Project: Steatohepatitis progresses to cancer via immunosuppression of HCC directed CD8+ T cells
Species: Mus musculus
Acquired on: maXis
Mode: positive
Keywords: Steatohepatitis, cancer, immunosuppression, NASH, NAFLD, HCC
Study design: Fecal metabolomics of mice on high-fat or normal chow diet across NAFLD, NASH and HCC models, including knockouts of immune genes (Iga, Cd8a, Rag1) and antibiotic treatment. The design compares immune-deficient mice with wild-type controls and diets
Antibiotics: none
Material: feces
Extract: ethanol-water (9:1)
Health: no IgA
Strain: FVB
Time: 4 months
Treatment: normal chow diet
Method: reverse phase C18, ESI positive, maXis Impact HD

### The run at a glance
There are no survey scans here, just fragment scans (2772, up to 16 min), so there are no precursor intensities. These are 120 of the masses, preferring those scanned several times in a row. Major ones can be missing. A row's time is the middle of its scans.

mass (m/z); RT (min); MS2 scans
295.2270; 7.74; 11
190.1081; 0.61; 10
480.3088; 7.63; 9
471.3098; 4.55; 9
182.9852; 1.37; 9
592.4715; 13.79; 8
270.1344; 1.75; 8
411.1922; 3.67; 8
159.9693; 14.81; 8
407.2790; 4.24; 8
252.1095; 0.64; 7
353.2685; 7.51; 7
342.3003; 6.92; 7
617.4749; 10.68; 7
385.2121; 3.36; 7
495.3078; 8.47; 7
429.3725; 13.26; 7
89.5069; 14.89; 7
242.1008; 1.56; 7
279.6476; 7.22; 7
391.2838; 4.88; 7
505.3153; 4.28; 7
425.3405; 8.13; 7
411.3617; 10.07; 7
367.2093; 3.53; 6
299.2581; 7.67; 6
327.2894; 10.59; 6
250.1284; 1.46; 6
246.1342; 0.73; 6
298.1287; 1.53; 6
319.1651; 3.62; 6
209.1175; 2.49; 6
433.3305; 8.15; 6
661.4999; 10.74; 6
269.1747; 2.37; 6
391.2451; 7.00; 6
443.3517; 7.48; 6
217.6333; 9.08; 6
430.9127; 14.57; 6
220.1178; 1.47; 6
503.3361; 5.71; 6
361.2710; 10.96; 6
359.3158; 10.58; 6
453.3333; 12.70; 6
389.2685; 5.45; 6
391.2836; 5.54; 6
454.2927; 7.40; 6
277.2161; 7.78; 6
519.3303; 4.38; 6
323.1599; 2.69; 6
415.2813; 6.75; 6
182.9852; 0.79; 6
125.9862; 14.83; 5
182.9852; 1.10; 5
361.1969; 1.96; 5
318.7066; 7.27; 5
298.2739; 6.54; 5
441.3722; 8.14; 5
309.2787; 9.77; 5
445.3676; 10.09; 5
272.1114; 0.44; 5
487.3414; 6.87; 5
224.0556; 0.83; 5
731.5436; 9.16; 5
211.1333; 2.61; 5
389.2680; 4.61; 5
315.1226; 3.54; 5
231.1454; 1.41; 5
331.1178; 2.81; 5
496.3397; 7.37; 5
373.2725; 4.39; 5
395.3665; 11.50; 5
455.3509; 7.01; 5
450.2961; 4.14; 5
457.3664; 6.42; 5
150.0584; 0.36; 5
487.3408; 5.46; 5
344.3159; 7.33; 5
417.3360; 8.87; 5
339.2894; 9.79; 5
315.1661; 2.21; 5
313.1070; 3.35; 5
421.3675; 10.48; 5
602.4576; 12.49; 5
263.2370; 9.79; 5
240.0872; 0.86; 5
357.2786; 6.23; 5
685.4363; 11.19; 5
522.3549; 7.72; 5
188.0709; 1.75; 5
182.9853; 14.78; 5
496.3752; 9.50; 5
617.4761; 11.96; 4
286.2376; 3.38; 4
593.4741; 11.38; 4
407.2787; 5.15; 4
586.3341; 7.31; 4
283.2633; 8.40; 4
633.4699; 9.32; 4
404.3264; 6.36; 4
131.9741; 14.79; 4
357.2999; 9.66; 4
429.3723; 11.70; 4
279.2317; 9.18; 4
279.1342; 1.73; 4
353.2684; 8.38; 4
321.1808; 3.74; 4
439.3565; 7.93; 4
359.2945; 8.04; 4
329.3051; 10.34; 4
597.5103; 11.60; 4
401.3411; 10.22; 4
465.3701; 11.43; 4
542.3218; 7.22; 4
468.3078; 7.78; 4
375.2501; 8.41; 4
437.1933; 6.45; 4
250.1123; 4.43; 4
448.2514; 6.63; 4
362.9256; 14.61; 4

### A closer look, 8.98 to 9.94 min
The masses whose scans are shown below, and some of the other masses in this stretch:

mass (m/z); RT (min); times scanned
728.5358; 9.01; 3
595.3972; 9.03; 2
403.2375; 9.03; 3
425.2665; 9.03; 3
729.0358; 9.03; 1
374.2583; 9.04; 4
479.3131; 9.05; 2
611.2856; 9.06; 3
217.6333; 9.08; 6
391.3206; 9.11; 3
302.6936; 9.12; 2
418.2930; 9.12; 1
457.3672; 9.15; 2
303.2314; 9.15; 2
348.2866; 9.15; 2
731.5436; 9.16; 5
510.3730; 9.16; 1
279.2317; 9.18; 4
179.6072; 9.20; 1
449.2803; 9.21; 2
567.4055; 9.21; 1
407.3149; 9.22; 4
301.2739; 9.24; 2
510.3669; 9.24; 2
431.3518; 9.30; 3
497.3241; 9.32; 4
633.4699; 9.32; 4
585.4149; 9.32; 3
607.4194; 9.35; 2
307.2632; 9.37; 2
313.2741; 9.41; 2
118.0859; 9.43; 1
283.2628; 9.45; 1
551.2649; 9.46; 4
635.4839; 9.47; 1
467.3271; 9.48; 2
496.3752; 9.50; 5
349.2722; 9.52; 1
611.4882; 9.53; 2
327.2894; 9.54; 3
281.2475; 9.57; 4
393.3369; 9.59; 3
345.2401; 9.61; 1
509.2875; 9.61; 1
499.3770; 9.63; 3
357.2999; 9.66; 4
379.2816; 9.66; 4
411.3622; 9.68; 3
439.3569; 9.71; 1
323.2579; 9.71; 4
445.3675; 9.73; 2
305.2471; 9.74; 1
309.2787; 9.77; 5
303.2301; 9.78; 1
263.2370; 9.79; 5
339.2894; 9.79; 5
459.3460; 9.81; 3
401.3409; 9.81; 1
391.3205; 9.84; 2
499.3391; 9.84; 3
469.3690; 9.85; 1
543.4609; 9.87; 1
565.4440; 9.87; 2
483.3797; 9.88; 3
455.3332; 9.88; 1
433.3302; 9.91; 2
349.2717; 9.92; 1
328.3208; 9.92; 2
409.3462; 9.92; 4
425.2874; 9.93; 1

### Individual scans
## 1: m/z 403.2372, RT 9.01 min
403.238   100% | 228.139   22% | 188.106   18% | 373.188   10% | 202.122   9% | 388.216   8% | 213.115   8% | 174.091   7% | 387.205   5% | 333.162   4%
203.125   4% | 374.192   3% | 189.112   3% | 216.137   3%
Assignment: Ion formula probably C26H31N2O2+. This scan alone may not settle the call.

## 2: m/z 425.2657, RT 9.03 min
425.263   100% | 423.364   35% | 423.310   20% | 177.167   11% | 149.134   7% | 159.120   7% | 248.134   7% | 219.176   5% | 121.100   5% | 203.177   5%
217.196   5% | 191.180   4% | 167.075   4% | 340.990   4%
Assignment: Ion formula probably C20H42O7P+. This scan alone may not settle the call.

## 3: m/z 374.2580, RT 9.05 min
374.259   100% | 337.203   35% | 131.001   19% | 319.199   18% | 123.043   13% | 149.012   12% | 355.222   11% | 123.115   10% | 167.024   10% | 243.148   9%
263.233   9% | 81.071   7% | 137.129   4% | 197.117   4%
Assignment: Fragments with one fitting formula: 81.071 C6H9+. Formula: undetermined. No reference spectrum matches.

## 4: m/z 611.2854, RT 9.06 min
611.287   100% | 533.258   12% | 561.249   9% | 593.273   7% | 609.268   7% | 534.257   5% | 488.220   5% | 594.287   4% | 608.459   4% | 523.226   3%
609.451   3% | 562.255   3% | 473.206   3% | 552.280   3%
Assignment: Losses from the precursor: H2O to 593.273. The ion is C35H39N4O6+.

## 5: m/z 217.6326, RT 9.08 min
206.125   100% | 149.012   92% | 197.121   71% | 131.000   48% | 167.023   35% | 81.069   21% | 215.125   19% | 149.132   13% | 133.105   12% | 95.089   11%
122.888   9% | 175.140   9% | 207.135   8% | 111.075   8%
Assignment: Formula: undetermined. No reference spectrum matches.

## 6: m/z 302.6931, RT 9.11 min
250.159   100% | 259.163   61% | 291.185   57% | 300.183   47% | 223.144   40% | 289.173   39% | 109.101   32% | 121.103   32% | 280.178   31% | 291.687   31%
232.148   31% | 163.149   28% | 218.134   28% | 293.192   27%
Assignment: Formula: undetermined. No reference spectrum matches.

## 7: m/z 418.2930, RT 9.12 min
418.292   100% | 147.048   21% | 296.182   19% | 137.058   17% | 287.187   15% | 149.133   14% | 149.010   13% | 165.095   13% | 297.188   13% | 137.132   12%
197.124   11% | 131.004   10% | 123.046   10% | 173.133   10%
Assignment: The ion is C23H41NNaO4+. Another ion of the same compound would help confirm this.

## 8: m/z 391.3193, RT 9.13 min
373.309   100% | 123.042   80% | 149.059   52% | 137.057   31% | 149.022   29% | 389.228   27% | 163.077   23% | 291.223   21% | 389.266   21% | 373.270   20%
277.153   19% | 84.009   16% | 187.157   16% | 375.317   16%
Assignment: Losses from the precursor: H2O to 373.309. Ion formula probably C25H43O3+.

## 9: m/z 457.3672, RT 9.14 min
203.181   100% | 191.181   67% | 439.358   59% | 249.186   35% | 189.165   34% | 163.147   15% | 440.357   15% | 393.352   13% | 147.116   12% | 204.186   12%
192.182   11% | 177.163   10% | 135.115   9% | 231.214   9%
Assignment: Losses from the precursor: CH2O2 + H2O to 393.352. The ion is C30H49O3+.

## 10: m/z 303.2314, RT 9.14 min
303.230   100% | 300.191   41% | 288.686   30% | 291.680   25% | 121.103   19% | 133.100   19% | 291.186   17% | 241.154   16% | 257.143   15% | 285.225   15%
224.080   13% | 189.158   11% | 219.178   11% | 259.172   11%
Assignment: Ion formula probably C20H31O2+. Some main peaks are unassigned, so the spectrum may be mixed.

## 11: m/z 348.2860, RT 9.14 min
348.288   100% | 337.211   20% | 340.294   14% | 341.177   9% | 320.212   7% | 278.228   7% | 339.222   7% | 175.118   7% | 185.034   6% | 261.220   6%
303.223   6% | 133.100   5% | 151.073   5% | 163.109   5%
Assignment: The ion is C20H39NNaO2+. Another ion of the same compound would help confirm this.

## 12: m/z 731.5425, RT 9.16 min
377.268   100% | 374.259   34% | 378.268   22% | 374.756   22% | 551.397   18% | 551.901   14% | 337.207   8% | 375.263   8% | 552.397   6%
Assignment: Ion formula probably C42H76NaO8+. This scan alone may not settle the call.

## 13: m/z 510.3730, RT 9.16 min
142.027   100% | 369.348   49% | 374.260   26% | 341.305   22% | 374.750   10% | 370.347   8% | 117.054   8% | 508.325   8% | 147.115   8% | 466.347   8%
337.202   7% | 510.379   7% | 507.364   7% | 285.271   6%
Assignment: [M+H]+ of C29H52NO4P; a weak lead is CC(C)CCCC(C)C1CCC2C3CC=C4CC(OP(=O)(O)OCCN)CCC4(C)C3CCC12C or something close to it. This scan alone may not settle the call.
Structure candidates, most likely first: CC(C)CCCC(C)C1CCC2C3CC=C4CC(OP(=O)(O)OCCN)CCC4(C)C3CCC12C as [M+H]+ (19%) | CC(C)CCCC(C)C1CCC2C3CC=C4CC(OP5(=O)OCCO5)CCC4(C)C3CCC12C as [M+NH4]+ (4%) | none of these (77%)

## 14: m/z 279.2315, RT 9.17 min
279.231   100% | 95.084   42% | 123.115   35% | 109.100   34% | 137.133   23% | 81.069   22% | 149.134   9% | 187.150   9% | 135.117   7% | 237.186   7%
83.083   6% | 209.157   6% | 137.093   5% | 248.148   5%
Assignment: The ion is C18H31O2+.

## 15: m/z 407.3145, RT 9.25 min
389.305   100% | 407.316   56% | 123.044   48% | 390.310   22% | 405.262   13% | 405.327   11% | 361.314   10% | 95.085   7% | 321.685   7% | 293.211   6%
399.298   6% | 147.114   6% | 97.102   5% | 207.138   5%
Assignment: The ion is C25H43O4+.

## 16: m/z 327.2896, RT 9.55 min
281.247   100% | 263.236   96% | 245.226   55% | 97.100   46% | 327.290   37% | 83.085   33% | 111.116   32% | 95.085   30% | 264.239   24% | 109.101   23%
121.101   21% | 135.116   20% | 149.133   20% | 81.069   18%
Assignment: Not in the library, but it fragments like FA 18:2 ethyl ester offset by +18.0106 = +H2O. 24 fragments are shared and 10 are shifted. Ion formula C20H39O3+. Probably water added: a hydrated form, or a less dehydrated ion of the same compound; the site is not known. Treat the relationship as a lead only.

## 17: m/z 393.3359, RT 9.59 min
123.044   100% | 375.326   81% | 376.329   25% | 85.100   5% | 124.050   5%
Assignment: Likely formula C25H44O3 ([M+H]+, ion C25H45O3+).

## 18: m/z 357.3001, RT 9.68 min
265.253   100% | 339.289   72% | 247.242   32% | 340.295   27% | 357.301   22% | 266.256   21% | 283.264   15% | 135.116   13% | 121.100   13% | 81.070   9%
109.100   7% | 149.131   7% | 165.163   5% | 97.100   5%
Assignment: Level 3: C21H40O4 | [M+H]+ | MG 18:1 or isomer. Double-bond position and branching are not determined.

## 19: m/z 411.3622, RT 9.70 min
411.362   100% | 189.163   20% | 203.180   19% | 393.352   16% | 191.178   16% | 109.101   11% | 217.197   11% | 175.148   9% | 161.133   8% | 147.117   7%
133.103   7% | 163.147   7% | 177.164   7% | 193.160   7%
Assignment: The ion is C29H47O+. Likely class: Prenol lipids.

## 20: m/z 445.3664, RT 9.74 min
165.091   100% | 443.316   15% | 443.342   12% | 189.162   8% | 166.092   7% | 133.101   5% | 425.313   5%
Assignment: Ion formula probably C29H49O3+.

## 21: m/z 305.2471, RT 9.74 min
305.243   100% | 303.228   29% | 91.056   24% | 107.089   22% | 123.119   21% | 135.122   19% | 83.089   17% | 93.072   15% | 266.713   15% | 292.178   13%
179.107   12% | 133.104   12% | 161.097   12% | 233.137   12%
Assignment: Formula: undetermined. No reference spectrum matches.

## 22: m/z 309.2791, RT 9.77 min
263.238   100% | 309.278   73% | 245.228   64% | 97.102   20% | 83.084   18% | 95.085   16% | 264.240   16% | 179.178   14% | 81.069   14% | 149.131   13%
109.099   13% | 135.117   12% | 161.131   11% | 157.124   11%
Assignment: Likely formula C20H36O2 ([M+H]+, ion C20H37O2+). Likely class: Fatty Acyls.

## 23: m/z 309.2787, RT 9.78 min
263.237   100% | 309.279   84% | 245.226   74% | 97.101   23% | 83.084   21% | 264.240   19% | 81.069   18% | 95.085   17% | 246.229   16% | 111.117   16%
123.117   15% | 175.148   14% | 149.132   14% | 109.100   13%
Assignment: Likely formula C20H36O2 ([M+H]+, ion C20H37O2+). Likely class: Fatty Acyls.

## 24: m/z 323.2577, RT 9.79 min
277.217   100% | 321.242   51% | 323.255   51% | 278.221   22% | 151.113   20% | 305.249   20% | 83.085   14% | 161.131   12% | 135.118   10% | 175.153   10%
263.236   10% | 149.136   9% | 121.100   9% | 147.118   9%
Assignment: Losses from the precursor: C2H6O to 277.217. Fragments with one fitting formula: 121.100 C9H13+, 83.085 C6H11+. Candidate ion formulas, none certain: C20H35O3+ 0.92. The first would be C20H34O3 as [M+H]+. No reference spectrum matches.

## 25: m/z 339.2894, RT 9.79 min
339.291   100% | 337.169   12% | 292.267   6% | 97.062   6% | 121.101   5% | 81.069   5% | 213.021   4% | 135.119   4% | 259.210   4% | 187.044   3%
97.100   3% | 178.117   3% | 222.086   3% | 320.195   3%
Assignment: Fragments with one fitting formula: 121.101 C9H13+, 97.100 C7H13+. Formula: undetermined. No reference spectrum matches.

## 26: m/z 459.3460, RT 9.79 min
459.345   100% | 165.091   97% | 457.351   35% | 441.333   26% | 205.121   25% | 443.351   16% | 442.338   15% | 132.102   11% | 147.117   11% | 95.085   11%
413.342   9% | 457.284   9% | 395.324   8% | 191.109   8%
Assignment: The ion is C29H47O4+.

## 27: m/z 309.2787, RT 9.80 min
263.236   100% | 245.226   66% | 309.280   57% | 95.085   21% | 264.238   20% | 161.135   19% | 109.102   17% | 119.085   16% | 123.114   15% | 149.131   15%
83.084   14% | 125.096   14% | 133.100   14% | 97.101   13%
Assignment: Likely formula C20H36O2 ([M+H]+, ion C20H37O2+). Likely class: Fatty Acyls.

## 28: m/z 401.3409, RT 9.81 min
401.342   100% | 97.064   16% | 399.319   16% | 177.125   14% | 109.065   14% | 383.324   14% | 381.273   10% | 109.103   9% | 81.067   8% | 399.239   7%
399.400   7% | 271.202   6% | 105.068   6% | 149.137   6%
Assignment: Ion formula probably C27H45O2+.

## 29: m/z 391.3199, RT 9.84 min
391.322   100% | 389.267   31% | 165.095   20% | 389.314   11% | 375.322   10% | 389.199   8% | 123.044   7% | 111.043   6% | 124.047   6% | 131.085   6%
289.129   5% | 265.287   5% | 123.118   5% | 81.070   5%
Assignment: Ion formula probably C25H43O3+. This scan alone may not settle the call.

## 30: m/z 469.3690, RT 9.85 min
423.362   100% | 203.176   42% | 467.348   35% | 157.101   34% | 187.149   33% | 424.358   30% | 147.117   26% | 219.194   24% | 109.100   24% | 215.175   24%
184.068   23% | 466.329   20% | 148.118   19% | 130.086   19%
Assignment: Losses from the precursor: CH2O2 to 423.362. Ion formula probably C31H49O3+. Some main peaks are unassigned, so the spectrum may be mixed.

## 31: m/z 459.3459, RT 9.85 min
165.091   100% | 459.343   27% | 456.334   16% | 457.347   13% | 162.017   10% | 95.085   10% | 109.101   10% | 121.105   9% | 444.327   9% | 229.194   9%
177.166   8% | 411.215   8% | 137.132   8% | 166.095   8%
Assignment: Ion formula probably C29H47O4+. Likely class: Prenol lipids.

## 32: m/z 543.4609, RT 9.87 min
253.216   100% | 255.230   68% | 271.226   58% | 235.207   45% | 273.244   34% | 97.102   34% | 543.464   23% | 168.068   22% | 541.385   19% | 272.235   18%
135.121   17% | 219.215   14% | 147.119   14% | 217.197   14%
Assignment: Ion formula probably C32H63O6+.
Structure candidates for C32H62O6 [M+H]+, most likely first: 16-hydroxy-10-(16-hydroxyhexadecanoyloxy)hexadecanoic acid, O=C(O)CCCCCCCCC(CCCCCCO)OC(=O)CCCCCCCCCCCCCCCO (29%) | none of these (71%)

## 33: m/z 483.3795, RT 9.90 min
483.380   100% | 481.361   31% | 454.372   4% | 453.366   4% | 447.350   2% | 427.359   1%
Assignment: The ion is C30H52NaO3+. This scan alone may not settle the call.

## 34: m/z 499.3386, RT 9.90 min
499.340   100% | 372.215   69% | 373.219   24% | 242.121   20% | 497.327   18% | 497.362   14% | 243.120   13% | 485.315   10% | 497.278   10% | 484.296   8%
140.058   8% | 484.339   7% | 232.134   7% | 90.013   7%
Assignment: Ion formula probably C24H52O8P+. This scan alone may not settle the call.

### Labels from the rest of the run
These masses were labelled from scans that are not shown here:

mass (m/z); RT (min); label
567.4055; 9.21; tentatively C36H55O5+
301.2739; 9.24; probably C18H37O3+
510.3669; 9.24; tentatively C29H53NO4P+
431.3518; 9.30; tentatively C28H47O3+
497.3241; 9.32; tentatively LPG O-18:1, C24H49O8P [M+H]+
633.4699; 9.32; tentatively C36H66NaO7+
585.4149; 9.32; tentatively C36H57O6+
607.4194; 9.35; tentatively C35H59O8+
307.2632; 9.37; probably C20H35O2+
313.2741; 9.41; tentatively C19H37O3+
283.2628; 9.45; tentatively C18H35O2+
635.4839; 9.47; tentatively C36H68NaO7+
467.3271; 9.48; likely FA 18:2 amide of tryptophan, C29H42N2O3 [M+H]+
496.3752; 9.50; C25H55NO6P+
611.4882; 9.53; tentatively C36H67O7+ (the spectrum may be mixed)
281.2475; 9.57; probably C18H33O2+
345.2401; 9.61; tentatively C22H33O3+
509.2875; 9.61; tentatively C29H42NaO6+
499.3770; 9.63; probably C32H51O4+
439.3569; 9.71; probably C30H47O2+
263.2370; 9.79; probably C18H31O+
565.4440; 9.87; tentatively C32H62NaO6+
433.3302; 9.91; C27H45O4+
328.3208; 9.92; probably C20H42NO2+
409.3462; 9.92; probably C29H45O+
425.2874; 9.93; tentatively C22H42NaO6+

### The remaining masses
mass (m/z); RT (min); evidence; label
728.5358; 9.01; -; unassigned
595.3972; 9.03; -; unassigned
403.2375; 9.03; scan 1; tentatively C26H31N2O2+
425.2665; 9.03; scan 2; tentatively C20H42O7P+
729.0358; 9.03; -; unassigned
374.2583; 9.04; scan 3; unassigned
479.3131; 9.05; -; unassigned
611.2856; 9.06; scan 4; probably C35H39N4O6+
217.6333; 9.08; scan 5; unassigned
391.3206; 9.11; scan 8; tentatively C25H43O3+
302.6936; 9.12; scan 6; unassigned
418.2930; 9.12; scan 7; probably C23H41NNaO4+
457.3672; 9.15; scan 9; probably C30H49O3+
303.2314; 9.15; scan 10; tentatively C20H31O2+ (the spectrum may be mixed)
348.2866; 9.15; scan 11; probably C20H39NNaO2+
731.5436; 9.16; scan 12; tentatively C42H76NaO8+
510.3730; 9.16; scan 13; tentatively CC(C)CCCC(C)C1CCC2C3CC=C4CC(OP(=O)(O)OCCN)CCC4(C)C3CCC12C or an isomer, C29H52NO4P [M+H]+
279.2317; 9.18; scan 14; probably C18H31O2+
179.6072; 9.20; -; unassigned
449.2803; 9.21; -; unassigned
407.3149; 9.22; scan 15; C25H43O4+
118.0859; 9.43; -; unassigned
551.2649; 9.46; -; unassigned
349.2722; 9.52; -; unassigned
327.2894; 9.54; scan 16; C20H39O3+
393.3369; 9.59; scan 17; probably C25H44O3 [M+H]+
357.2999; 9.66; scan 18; tentatively MG 18:1 or an isomer, C21H40O4 [M+H]+
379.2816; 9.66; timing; probably [M+Na]+ of the molecule that gives 357.2999 (tentatively MG 18:1 or an isomer)
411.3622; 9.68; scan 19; C29H47O+
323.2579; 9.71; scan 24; unassigned
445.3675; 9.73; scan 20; tentatively C29H49O3+
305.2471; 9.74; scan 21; unassigned
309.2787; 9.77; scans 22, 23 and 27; probably C20H36O2 [M+H]+
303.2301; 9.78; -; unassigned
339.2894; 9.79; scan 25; unassigned
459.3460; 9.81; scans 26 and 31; C29H47O4+
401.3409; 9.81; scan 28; tentatively C27H45O2+
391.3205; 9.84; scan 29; tentatively C25H43O3+
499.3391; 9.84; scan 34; tentatively C24H52O8P+
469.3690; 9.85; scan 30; tentatively C31H49O3+ (the spectrum may be mixed)
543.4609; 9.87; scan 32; tentatively C32H63O6+
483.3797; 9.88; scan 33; probably C30H52NaO3+
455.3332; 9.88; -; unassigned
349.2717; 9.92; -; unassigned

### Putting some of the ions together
- At 9.66 min, 2 masses probably come from one molecule, tentatively MG 18:1 or an isomer (C21H40O4): 357.2999 [M+H]+ and 379.2816 [M+Na]+.